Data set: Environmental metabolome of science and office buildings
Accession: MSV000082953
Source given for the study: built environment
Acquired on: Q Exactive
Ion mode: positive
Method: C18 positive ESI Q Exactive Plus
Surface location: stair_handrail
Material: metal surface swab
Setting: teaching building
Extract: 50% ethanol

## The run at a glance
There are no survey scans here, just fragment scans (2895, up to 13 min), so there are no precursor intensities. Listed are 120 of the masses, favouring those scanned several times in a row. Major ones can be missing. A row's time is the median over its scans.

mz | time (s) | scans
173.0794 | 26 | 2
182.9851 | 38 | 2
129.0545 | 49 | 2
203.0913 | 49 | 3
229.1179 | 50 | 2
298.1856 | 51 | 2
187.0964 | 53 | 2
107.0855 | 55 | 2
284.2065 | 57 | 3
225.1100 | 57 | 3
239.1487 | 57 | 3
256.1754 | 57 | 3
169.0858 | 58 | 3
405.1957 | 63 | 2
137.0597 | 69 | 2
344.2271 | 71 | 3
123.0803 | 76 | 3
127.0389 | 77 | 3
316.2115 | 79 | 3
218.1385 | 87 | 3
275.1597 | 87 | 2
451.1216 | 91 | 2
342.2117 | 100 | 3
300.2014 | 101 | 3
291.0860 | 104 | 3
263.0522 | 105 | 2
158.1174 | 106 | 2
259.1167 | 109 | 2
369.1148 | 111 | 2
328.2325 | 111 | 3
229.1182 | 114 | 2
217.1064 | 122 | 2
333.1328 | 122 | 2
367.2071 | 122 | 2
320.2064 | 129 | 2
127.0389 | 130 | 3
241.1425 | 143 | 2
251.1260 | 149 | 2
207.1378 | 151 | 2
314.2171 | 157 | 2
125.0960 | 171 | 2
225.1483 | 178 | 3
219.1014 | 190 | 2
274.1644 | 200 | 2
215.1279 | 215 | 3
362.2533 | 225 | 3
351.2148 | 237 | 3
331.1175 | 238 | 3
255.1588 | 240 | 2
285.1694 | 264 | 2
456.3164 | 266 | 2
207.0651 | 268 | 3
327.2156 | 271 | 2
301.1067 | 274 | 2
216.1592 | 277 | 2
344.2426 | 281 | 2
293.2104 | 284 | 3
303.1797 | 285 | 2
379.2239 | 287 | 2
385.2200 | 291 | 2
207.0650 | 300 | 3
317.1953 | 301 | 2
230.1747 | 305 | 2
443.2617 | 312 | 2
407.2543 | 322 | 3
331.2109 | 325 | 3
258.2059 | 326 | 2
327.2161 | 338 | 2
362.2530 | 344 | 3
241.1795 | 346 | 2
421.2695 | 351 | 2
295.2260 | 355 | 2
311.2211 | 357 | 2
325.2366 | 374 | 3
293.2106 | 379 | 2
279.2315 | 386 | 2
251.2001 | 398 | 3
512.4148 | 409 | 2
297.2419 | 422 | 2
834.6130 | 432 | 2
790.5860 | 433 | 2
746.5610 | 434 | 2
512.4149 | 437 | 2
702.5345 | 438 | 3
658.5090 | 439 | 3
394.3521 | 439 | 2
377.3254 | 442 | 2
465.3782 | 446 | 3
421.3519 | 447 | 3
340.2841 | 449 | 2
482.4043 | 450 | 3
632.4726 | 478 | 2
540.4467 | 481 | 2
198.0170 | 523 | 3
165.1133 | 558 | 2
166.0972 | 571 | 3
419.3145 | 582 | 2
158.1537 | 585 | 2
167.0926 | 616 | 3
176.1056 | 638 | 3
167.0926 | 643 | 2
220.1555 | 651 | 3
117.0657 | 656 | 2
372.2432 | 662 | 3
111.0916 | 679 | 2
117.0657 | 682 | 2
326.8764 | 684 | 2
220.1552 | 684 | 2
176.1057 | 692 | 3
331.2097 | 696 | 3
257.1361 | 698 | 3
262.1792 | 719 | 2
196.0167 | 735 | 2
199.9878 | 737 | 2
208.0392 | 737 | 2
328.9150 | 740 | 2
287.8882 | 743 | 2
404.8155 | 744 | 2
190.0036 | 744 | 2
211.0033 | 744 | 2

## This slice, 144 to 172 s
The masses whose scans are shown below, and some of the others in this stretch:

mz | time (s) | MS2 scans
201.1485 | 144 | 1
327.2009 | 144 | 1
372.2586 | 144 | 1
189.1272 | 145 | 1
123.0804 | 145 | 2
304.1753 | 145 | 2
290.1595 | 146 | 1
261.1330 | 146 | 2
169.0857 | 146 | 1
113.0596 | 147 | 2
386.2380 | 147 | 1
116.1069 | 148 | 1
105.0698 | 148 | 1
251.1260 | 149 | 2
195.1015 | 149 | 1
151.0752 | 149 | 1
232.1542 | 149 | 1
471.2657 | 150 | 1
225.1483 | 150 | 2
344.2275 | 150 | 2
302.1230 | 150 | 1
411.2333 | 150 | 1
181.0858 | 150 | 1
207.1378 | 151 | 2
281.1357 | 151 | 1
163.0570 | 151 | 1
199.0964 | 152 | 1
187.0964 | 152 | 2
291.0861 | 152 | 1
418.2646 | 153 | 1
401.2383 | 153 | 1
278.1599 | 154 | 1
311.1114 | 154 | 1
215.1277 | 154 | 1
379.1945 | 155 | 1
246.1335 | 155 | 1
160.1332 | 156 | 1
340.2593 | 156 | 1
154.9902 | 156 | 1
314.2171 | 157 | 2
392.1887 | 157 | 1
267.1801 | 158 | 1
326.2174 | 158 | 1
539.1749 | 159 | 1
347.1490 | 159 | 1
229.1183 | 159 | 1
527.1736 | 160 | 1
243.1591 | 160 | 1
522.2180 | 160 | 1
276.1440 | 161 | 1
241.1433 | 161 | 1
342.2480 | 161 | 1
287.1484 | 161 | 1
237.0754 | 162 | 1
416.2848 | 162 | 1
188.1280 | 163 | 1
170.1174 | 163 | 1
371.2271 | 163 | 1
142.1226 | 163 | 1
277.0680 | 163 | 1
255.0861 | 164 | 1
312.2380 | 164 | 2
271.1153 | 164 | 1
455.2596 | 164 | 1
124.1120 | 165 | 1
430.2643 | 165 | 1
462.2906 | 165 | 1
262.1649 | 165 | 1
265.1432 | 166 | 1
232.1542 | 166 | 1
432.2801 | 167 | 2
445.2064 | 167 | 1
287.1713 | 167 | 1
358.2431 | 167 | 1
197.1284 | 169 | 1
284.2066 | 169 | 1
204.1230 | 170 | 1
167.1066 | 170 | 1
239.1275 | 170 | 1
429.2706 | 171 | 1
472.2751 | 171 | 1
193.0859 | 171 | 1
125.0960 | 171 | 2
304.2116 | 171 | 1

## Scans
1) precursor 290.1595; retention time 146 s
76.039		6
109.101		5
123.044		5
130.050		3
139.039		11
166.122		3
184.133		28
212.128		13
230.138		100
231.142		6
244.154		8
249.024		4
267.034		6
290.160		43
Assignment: Likely formula C13H23NO6 ([M+H]+, ion C13H24NO6+). Confidence 0.97. Class: Carboxylic acids and derivatives.
Peak assignments: 76.039 C2H6NO2+; 109.101 C8H13+; 123.044 C7H7O2+; 139.039 C7H7O3+; 184.133 C10H18NO2+; 212.128 C11H18NO3+ loss of C2H6O3; 230.138 C11H20NO4+ loss of C2H4O2; 244.154 C12H22NO4+ loss of CH2O2; 290.160 precursor

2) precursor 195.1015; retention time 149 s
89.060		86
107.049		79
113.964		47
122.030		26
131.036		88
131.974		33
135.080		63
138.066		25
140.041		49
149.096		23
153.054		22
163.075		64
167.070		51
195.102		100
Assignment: The ion is C11H15O3+. Confidence 0.99.
Chance of each structure for C11H14O3 [M+H]+: COC(=O)C1=CC(=O)C2CCCCC12, p=0.08; 2-propanoyl-3,5,6,7-tetrahydro-2H-1-benzofuran-4-one, CCC(=O)C1CC2=C(CCCC2=O)O1, p=0.05; 6-methoxy-3,4-dimethyl-2,3-dihydro-1-benzofuran-5-ol, COc1cc2c(c(C)c1O)C(C)CO2, p=0.04; 7-methoxy-3,6-dimethyl-2,3-dihydro-1-benzofuran-5-ol, COc1c(C)c(O)cc2c1OCC2C, p=0.03; not listed, p=0.80
Peak assignments: 107.049 C7H7O+ loss of C4H8O2; 135.080 C9H11O+ loss of C2H4O2; 149.096 C10H13O+ loss of CH2O2; 153.054 C8H9O3+ loss of C3H6; 163.075 C10H11O2+ loss of CH4O; 167.070 C9H11O3+ loss of C2H4; 195.102 precursor

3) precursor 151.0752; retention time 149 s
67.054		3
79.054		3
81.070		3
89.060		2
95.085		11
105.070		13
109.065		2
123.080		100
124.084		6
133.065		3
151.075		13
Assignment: The ion is C9H11O2+. Confidence 1.00.
Peak assignments: 95.085 C7H11+ loss of C2O2; 105.070 C8H9+ loss of CH2O2; 123.080 C8H11O+ loss of CO; 151.075 precursor

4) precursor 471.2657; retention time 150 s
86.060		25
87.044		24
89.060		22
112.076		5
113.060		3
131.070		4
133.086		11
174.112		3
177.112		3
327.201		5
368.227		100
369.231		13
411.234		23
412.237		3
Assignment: Fragments with one fitting formula: 133.086 C6H13O3+, 112.076 C6H10NO+, 89.060 C4H9O2+, 87.044 C4H7O2+, 86.060 C4H8NO+. Commonly read as 89.060 (polyethylene glycol unit), though other structures fit.

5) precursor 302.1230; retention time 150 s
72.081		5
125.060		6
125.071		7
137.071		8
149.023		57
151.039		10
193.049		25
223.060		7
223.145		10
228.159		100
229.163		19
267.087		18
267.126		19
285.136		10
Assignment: Likely formula C13H16O7 ([M+NH4]+, ion C13H20NO7+). Some main peaks are unassigned, so the spectrum may be mixed.

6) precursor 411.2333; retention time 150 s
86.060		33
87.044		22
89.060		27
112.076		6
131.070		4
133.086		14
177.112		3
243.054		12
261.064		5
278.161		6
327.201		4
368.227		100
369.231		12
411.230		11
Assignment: Neutral losses: HNCO to 368.227. Fragments with one fitting formula: 133.086 C6H13O3+, 112.076 C6H10NO+, 89.060 C4H9O2+, 87.044 C4H7O2+, 86.060 C4H8NO+. Commonly read as 89.060 (polyethylene glycol unit), though other structures fit. Tentative formulas, best first: C17H35N2O9+, score 0.35.

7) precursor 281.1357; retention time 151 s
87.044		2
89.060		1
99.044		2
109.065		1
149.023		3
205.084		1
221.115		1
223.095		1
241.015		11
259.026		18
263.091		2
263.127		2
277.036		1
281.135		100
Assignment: Tentative composition C13H22NaO5+. This ion alone may not settle the call.

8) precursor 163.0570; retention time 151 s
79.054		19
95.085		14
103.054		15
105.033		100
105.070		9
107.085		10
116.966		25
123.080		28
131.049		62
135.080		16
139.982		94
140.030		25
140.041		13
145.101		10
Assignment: Fragments with one fitting formula: 105.070 C8H9+, 103.054 C8H7+, 79.054 C6H7+.

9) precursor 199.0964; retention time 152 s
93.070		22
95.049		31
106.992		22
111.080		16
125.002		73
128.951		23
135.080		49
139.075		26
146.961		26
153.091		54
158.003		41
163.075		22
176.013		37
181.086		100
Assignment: Likely formula C10H14O4 ([M+H]+, ion C10H15O4+). This scan alone may not settle the call. Confidence 0.76.
Peak assignments: 93.070 C7H9+; 95.049 C6H7O+; 111.080 C7H11O+ loss of C3H4O3; 135.080 C9H11O+ loss of CH2O2 + H2O; 139.075 C8H11O2+ loss of C2H4O2; 153.091 C9H13O2+ loss of CH2O2; 163.075 C10H11O2+ loss of 2 H2O; 181.086 C10H13O3+ loss of H2O

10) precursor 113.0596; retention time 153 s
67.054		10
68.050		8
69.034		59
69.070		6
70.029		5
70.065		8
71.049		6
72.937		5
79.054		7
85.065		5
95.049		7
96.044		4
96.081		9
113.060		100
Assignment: Neutral losses: H2O to 95.049, C2H2O to 71.049, CO2 to 69.070, CH2O2 to 67.054. Fragments with one fitting formula: 95.049 C6H7O+, 85.065 C5H9O+, 79.054 C6H7+, 71.049 C4H7O+, 70.029 C3H4NO+, 69.070 C5H9+, 69.034 C4H5O+, 68.050 C4H6N+, 67.054 C5H7+.

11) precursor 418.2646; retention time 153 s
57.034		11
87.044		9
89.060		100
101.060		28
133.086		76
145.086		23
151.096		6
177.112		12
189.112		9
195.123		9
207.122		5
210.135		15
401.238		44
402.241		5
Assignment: Likely formula C17H36O10 ([M+NH4]+, ion C17H40NO10+). Confidence 0.99. Class: Glycerolipids.
Chance of each structure for C17H36O10 [M+NH4]+: OCCOCCOCCOCCOCCOCC(O)COCCOCCO (in silico), p=0.08; OCCOCCOCCOCCOCC(O)COCCOCCOCCO (in silico), p=0.07; not listed, p=0.85
Peak assignments: 57.034 C3H5O+; 87.044 C4H7O2+; 89.060 C4H9O2+; 101.060 C5H9O2+; 133.086 C6H13O3+; 145.086 C7H13O3+; 151.096 C6H15O4+; 177.112 C8H17O4+; 189.112 C9H17O4+; 195.123 C8H19O5+; 207.122 C9H19O5+; 401.238 C17H37O10+ loss of NH3

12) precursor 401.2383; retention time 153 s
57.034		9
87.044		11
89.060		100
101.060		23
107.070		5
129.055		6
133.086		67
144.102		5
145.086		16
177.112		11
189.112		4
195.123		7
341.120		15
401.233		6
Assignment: Appears at about the same time as scan 11, and the two masses fit one molecule, C17H36O10, as [M+NH4]+ there and [M+H]+ here. That would make the ion C17H37O10+.
Chance of each structure for C17H36O10 [M+H]+: OCCOCCOCCOCCOCC(O)COCCOCCOCCO (in silico), p=0.08; OCCOCCOCCOCCOCC(CO)OCCOCCOCCO (in silico), p=0.03; not listed, p=0.89
Peak assignments: 57.034 C3H5O+; 87.044 C4H7O2+; 89.060 C4H9O2+; 101.060 C5H9O2+; 107.070 C4H11O3+; 129.055 C6H9O3+; 133.086 C6H13O3+; 145.086 C7H13O3+; 177.112 C8H17O4+; 189.112 C9H17O4+; 195.123 C8H19O5+

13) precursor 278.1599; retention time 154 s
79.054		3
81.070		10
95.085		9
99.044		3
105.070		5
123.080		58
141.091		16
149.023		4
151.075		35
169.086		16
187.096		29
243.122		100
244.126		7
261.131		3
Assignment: Likely formula C12H20O6 ([M+NH4]+, ion C12H24NO6+). Confidence 0.96.
Peak assignments: 81.070 C6H9+; 95.085 C7H11+; 105.070 C8H9+; 123.080 C8H11O+; 141.091 C8H13O2+; 151.075 C9H11O2+; 169.086 C9H13O3+; 187.096 C9H15O4+ loss of C3H9NO2; 243.122 C12H19O5+ loss of H2O + NH3

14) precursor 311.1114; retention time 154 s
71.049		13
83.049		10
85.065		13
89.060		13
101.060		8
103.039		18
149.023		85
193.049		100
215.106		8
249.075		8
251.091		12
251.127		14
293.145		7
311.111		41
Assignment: Likely formula C15H18O7 ([M+H]+, ion C15H19O7+). Confidence 0.82.
Peak assignments: 71.049 C4H7O+; 83.049 C5H7O+; 85.065 C5H9O+; 89.060 C4H9O2+; 101.060 C5H9O2+; 103.039 C4H7O3+; 149.023 C8H5O3+; 193.049 C10H9O4+; 215.106 C14H15O2+ loss of CH4O5; 249.075 C13H13O5+ loss of C2H6O2; 251.091 C13H15O5+ loss of C2H4O2; 311.111 precursor

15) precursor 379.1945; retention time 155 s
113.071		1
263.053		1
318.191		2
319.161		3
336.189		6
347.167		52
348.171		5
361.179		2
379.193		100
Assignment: Tentative composition C22H24FN4O+. Confidence 0.56.
Peak assignments: 319.161 C21H20FN2+ loss of CH4N2O; 347.167 C21H20FN4+ loss of CH4O; 379.193 precursor

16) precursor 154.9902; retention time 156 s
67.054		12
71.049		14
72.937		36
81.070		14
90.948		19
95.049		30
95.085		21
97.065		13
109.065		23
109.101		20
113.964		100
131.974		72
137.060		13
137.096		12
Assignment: Reads as iron adduct ion (FeC4H7N2O+). Confidence 0.89.

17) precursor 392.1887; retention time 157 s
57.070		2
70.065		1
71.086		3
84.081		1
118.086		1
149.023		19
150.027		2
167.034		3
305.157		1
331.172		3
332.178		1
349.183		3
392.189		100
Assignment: Tentative composition C15H31NNaO9+. This ion alone may not settle the call. Confidence 0.67.
Peak assignments: 57.070 C4H9+; 71.086 C5H11+; 84.081 C5H10N+; 118.086 C5H12NO2+; 149.023 C8H5O3+; 167.034 C8H7O4+; 305.157 C12H26NaO7+ loss of C3H5NO2; 331.172 C14H28NaO7+ loss of CH3NO2; 349.183 C14H30NaO8+ loss of HNCO; 392.189 precursor

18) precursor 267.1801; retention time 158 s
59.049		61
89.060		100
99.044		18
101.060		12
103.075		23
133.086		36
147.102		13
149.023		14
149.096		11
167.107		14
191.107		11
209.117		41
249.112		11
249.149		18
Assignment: Tentative composition C12H27O6+. Confidence 0.56.
Peak assignments: 59.049 C3H7O+; 89.060 C4H9O2+; 99.044 C5H7O2+; 101.060 C5H9O2+; 103.075 C5H11O2+; 133.086 C6H13O3+; 147.102 C7H15O3+; 149.096 C10H13O+; 167.107 C10H15O2+

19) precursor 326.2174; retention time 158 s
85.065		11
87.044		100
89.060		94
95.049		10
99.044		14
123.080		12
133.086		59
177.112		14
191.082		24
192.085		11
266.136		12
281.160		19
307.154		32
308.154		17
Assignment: Likely formula C14H28O7 ([M+NH4]+, ion C14H32NO7+). This scan alone may not settle the call. Confidence 0.79.
Peak assignments: 85.065 C5H9O+; 87.044 C4H7O2+; 89.060 C4H9O2+; 95.049 C6H7O+; 99.044 C5H7O2+; 123.080 C8H11O+; 133.086 C6H13O3+; 177.112 C8H17O4+

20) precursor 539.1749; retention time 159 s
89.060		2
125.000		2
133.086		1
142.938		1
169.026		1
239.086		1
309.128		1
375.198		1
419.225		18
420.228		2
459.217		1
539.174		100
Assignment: Fragments with one fitting formula: 133.086 C6H13O3+, 89.060 C4H9O2+.

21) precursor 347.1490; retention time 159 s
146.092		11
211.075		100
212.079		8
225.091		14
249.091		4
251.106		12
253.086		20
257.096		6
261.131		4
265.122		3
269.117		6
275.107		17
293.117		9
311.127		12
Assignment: Tentatively Oc1ccc2cc1-c1cc(ccc1O)CC(O)C(O)CC(O)C(O)C2 or a related isomer (C19H22O6, [M+H]+). Confidence 0.51.
Chance of each structure for C19H22O6 [M+H]+: Oc1ccc2cc1-c1cc(ccc1O)CC(O)C(O)CC(O)C(O)C2, p=0.35; Oc1ccc2cc1-c1cc(ccc1O)CC(O)C(O)C(O)CC(O)C2, p=0.11; not listed, p=0.54
Peak assignments: 211.075 C14H11O2+; 225.091 C15H13O2+; 251.106 C17H15O2+; 253.086 C16H13O3+; 257.096 C19H13O+; 269.117 C17H17O3+ loss of C2H6O3; 275.107 C19H15O2+; 293.117 C19H17O3+ loss of 3 H2O; 311.127 C19H19O4+ loss of 2 H2O

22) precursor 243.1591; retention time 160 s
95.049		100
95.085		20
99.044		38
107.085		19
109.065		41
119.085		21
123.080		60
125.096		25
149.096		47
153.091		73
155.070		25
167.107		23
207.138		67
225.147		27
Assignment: Likely formula C13H22O4 ([M+H]+, ion C13H23O4+). Confidence 0.83.
Peak assignments: 95.049 C6H7O+; 95.085 C7H11+; 99.044 C5H7O2+; 107.085 C8H11+; 109.065 C7H9O+; 119.085 C9H11+; 123.080 C8H11O+; 125.096 C8H13O+; 149.096 C10H13O+; 153.091 C9H13O2+ loss of C4H10O2; 155.070 C8H11O3+ loss of C5H12O; 167.107 C10H15O2+ loss of C3H8O2; 207.138 C13H19O2+ loss of 2 H2O; 225.147 C13H21O3+ loss of H2O

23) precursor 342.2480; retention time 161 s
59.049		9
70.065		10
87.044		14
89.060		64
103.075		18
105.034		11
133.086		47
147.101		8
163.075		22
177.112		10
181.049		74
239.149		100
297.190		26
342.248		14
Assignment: Likely formula C15H32O7 ([M+NH4]+, ion C15H36NO7+). Confidence 0.73.
Peak assignments: 59.049 C3H7O+; 87.044 C4H7O2+; 89.060 C4H9O2+; 103.075 C5H11O2+; 105.034 C7H5O+; 133.086 C6H13O3+; 147.101 C7H15O3+; 163.075 C10H11O2+; 177.112 C8H17O4+; 239.149 C10H23O6+; 297.190 C13H29O7+ loss of C2H7N; 342.248 precursor

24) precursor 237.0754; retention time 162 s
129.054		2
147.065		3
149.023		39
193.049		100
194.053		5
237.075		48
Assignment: The ion is C12H13O5+. Confidence 0.97.
Peak assignments: 149.023 C8H5O3+ loss of C4H8O2; 193.049 C10H9O4+ loss of C2H4O; 237.075 precursor

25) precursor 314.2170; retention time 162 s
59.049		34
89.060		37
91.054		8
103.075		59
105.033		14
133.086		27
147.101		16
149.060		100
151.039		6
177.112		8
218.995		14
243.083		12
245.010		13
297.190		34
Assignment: Tentatively hexaethylene glycol monomethyl ether, COCCOCCOCCOCCOCCOCCO (C13H28O7, [M+NH4]+). Confidence 0.59.
Chance of each structure for C13H28O7 [M+NH4]+: hexaethylene glycol monomethyl ether, COCCOCCOCCOCCOCCOCCO, p=0.59; not listed, p=0.41
Peak assignments: 59.049 C3H7O+; 89.060 C4H9O2+; 91.054 C7H7+; 103.075 C5H11O2+; 105.033 C7H5O+; 133.086 C6H13O3+; 147.101 C7H15O3+; 149.060 C9H9O2+; 297.190 C13H29O7+ loss of NH3

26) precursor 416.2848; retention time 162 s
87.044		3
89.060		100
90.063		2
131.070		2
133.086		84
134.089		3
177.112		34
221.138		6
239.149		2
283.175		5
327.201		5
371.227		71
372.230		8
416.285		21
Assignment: Likely formula C18H38O9 ([M+NH4]+, ion C18H42NO9+). Confidence 0.84. Class: Organooxygen compounds.
Chance of each structure for C18H38O9 [M+NH4]+: 3,6,9,12,15,18,21,24-octaoxahexacosan-1-ol, CCOCCOCCOCCOCCOCCOCCOCCOCCO, p=0.41; not listed, p=0.59
Peak assignments: 89.060 C4H9O2+; 133.086 C6H13O3+; 177.112 C8H17O4+; 221.138 C10H21O5+; 283.175 C12H27O7+; 327.201 C14H31O8+ loss of C4H11NO; 371.227 C16H35O9+ loss of C2H7N; 416.285 precursor

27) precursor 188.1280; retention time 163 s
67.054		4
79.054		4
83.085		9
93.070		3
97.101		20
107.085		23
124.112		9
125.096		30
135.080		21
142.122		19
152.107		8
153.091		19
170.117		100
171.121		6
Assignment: Tentatively 9-amino-9-oxononanoic acid, NC(=O)CCCCCCCC(=O)O (C9H17NO3, [M+H]+). Confidence 0.53. Class: Fatty Acyls.
Chance of each structure for C9H17NO3 [M+H]+: 9-amino-9-oxononanoic acid, NC(=O)CCCCCCCC(=O)O, p=0.53; 8-amino-7-oxononanoic acid, CC(N)C(=O)CCCCCC(=O)O, p=0.07; 8-amino-2-methyl-8-oxooctanoic acid, CC(CCCCCC(N)=O)C(=O)O, p=0.05; not listed, p=0.35
Peak assignments: 83.085 C6H11+; 97.101 C7H13+ loss of C2H5NO3; 107.085 C8H11+; 124.112 C8H14N+ loss of CH2O2 + H2O; 125.096 C8H13O+ loss of CH5NO2; 135.080 C9H11O+ loss of 2 H2O + NH3; 142.122 C8H16NO+ loss of CH2O2; 152.107 C9H14NO+ loss of 2 H2O; 153.091 C9H13O2+ loss of H2O + NH3; 170.117 C9H16NO2+ loss of H2O

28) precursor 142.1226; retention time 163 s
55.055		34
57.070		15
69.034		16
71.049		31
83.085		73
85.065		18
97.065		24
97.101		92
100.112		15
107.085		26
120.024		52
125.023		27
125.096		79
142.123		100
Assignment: The ion is C8H16NO+. Confidence 0.93.
Peak assignments: 55.055 C4H7+ loss of C4H9NO; 57.070 C4H9+ loss of C4H7NO; 69.034 C4H5O+ loss of C4H11N; 71.049 C4H7O+ loss of C4H9N; 83.085 C6H11+ loss of C2H5NO; 85.065 C5H9O+ loss of C3H7N; 97.065 C6H9O+ loss of C2H7N; 97.101 C7H13+ loss of CH3NO; 100.112 C6H14N+ loss of C2H2O; 107.085 C8H11+ loss of H2O + NH3; 125.096 C8H13O+ loss of NH3; 142.123 precursor

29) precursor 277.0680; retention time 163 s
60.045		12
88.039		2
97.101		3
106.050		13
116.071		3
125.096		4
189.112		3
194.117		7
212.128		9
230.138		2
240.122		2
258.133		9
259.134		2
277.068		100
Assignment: The ion is C12H14NaO6+. This ion alone may not settle the call.

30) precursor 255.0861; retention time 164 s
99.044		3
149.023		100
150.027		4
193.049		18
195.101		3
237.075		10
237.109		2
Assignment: Likely formula C12H14O6 ([M+H]+, ion C12H15O6+). Confidence 0.97. Class: Benzene and substituted derivatives.
Chance of each structure for C12H14O6 [M+H]+: Bis(2-Hydroxyethyl) terephthalate, O=C(OCCO)c1ccc(C(=O)OCCO)cc1, p=0.36; not listed, p=0.64
Peak assignments: 149.023 C8H5O3+; 193.049 C10H9O4+ loss of C2H6O2; 237.075 C12H13O5+ loss of H2O

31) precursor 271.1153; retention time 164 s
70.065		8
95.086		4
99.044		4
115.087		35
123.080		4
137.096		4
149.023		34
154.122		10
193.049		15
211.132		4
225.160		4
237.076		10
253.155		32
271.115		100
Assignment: Fragments with one fitting formula: 115.087 C5H11N2O+, 99.044 C5H7O2+, 95.086 C7H11+, 70.065 C4H8N+. Commonly read as 70.065 (proline immonium), though other structures fit.

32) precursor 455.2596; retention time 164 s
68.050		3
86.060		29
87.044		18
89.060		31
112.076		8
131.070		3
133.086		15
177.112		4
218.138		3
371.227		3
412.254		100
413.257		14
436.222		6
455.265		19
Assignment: Neutral losses: HNCO to 412.254. Fragments with one fitting formula: 133.086 C6H13O3+, 112.076 C6H10NO+, 89.060 C4H9O2+, 87.044 C4H7O2+, 86.060 C4H8NO+. Commonly read as 89.060 (polyethylene glycol unit), though other structures fit. Tentative formulas, best first: C19H39N2O10+, score 0.18.

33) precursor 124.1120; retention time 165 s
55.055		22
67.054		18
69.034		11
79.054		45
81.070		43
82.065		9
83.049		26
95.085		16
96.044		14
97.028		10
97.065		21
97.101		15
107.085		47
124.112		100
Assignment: The ion is C8H14N+. Confidence 0.99.
Peak assignments: 55.055 C4H7+ loss of C4H7N; 67.054 C5H7+ loss of C3H7N; 79.054 C6H7+ loss of C2H7N; 81.070 C6H9+ loss of C2H5N; 82.065 C5H8N+ loss of C3H6; 95.085 C7H11+ loss of CH3N; 97.101 C7H13+ loss of HCN; 107.085 C8H11+ loss of NH3; 124.112 precursor

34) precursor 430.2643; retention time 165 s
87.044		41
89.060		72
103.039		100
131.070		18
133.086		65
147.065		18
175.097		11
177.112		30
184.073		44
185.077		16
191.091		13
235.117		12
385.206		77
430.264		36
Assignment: Neutral losses: C2H7N to 385.206. Tentative formulas, best first: C18H40NO10+, score 0.51. If C18H40NO10+: assigned ions: 385.206 C16H33O10+, 235.117 C10H19O6+, 191.091 C8H15O5+, 177.112 C8H17O4+, 175.097 C8H15O4+, 147.065 C6H11O4+, 133.086 C6H13O3+, 131.070 C6H11O3+, 103.039 C4H7O3+, 89.060 C4H9O2+, 87.044 C4H7O2+.

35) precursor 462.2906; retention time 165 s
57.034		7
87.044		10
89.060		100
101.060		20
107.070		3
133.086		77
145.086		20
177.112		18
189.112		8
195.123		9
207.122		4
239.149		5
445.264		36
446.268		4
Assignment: Likely formula C19H40O11 ([M+NH4]+, ion C19H44NO11+). Confidence 0.96.
Chance of each structure for C19H40O11 [M+NH4]+: OCCOCCOCCOCCOCCOCCOCCOCCOCC(O)CO (in silico), p=0.08; OCCOCCOCCOCCOCCOCCOCCOCCOCCOCO, p=0.03; not listed, p=0.89
Peak assignments: 57.034 C3H5O+; 87.044 C4H7O2+; 89.060 C4H9O2+; 101.060 C5H9O2+; 133.086 C6H13O3+; 145.086 C7H13O3+; 177.112 C8H17O4+; 189.112 C9H17O4+; 195.123 C8H19O5+; 239.149 C10H23O6+; 445.264 C19H41O11+ loss of NH3

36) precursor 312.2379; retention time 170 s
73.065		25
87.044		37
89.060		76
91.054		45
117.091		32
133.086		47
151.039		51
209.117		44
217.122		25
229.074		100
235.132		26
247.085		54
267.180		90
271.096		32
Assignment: Likely formula C14H30O6 ([M+NH4]+, ion C14H34NO6+). This scan alone may not settle the call. Confidence 0.76.
Peak assignments: 73.065 C4H9O+; 87.044 C4H7O2+; 89.060 C4H9O2+; 91.054 C7H7+; 117.091 C6H13O2+; 133.086 C6H13O3+; 267.180 C12H27O6+ loss of C2H7N

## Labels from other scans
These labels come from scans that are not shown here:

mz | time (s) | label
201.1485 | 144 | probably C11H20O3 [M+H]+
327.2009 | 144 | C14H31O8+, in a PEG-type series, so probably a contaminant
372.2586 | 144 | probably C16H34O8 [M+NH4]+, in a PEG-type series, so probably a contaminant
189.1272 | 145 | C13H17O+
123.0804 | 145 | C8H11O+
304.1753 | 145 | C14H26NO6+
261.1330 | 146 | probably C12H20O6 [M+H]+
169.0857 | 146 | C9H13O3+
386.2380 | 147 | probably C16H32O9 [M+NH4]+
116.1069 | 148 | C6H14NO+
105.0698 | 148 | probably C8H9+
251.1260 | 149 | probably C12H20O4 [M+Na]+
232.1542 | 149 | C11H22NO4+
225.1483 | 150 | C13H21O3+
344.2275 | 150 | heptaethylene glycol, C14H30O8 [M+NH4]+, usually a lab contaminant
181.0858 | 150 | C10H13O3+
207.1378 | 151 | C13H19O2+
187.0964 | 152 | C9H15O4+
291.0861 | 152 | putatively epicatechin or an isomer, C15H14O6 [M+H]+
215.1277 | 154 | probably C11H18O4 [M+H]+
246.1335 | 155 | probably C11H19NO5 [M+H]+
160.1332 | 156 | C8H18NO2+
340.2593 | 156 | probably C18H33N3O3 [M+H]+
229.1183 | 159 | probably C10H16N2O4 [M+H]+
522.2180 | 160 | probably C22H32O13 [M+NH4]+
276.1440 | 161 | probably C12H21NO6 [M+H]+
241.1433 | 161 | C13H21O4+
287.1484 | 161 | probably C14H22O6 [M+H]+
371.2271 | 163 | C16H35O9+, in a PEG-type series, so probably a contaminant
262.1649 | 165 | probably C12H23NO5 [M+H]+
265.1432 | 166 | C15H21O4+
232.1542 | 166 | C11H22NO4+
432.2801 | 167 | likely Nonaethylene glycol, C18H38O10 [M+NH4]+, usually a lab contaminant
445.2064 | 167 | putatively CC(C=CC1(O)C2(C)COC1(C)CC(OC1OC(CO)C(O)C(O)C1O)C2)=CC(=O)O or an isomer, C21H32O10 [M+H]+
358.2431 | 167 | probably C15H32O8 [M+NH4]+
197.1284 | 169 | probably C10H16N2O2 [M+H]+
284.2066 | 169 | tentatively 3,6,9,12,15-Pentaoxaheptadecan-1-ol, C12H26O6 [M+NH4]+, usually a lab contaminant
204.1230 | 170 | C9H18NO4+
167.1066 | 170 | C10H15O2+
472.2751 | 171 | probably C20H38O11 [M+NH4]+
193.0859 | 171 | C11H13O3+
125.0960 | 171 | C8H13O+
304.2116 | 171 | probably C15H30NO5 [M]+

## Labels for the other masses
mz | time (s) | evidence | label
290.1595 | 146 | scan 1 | probably C13H23NO6 [M+H]+
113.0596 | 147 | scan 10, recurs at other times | unlabelled (perhaps background, or a peak's tail)
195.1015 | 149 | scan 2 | C11H15O3+
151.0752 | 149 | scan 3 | C9H11O2+
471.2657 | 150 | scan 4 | unlabelled
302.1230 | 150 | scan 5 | probably C13H16O7 [M+NH4]+ (the spectrum may be mixed)
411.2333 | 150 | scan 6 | unlabelled
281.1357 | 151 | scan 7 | tentatively C13H22NaO5+
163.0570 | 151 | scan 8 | unlabelled
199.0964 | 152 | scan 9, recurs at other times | probably C10H14O4 [M+H]+ (perhaps background, or a peak's tail)
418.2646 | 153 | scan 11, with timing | probably [M+NH4]+ of the molecule that gives 401.2383 (C17H36O10)
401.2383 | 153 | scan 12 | probably C17H36O10 [M+H]+
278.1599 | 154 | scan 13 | probably C12H20O6 [M+NH4]+
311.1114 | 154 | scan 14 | probably C15H18O7 [M+H]+
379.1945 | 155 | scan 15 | tentatively C22H24FN4O+
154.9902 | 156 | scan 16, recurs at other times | probably an iron adduct ion (perhaps background, or a peak's tail)
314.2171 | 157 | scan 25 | tentatively hexaethylene glycol monomethyl ether, C13H28O7 [M+NH4]+, usually a lab contaminant
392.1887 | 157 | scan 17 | tentatively C15H31NNaO9+
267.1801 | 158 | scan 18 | tentatively C12H27O6+
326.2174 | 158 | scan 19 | probably C14H28O7 [M+NH4]+
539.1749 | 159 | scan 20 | unlabelled
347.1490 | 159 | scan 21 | tentatively Oc1ccc2cc1-c1cc(ccc1O)CC(O)C(O)CC(O)C(O)C2 or an isomer, C19H22O6 [M+H]+
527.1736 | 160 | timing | probably [M+Na]+ of the molecule that gives 522.2180 (C22H32O13)
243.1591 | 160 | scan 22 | probably C13H22O4 [M+H]+
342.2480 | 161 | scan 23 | probably C15H32O7 [M+NH4]+
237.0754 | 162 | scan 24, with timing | probably [M+H-H2O]+ of the molecule that gives 255.0861 (C12H14O6)
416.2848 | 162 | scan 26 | probably C18H38O9 [M+NH4]+, in a PEG-type series, so probably a contaminant
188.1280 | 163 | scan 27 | tentatively 9-amino-9-oxononanoic acid, C9H17NO3 [M+H]+
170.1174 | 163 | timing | probably [M+H-H2O]+ of the molecule that gives 188.1280 (tentatively 9-amino-9-oxononanoic acid)
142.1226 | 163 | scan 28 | C8H16NO+
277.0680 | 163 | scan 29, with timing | probably [M+Na]+ of the molecule that gives 255.0861 (C12H14O6)
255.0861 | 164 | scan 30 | probably C12H14O6 [M+H]+
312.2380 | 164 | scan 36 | probably C14H30O6 [M+NH4]+
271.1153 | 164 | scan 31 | unlabelled
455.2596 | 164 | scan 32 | unlabelled
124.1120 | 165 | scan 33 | C8H14N+
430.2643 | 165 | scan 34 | unlabelled
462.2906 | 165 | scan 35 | probably C19H40O11 [M+NH4]+
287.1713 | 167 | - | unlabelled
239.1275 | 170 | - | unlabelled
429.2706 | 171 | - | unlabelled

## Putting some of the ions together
- At 153 s, 2 masses probably come from one molecule, C17H36O10: 401.2383 [M+H]+ and 418.2646 [M+NH4]+.
- At 160 s, 2 masses probably come from one molecule, C22H32O13: 522.2180 [M+NH4]+ and 527.1736 [M+Na]+.
- At 163 s, 2 masses probably come from one molecule, tentatively 9-amino-9-oxononanoic acid (C9H17NO3): 188.1280 [M+H]+ and 170.1174 [M+H-H2O]+.
- At 164 s, 3 masses probably come from one molecule, C12H14O6: 255.0861 [M+H]+, 277.0680 [M+Na]+ and 237.0754 [M+H-H2O]+.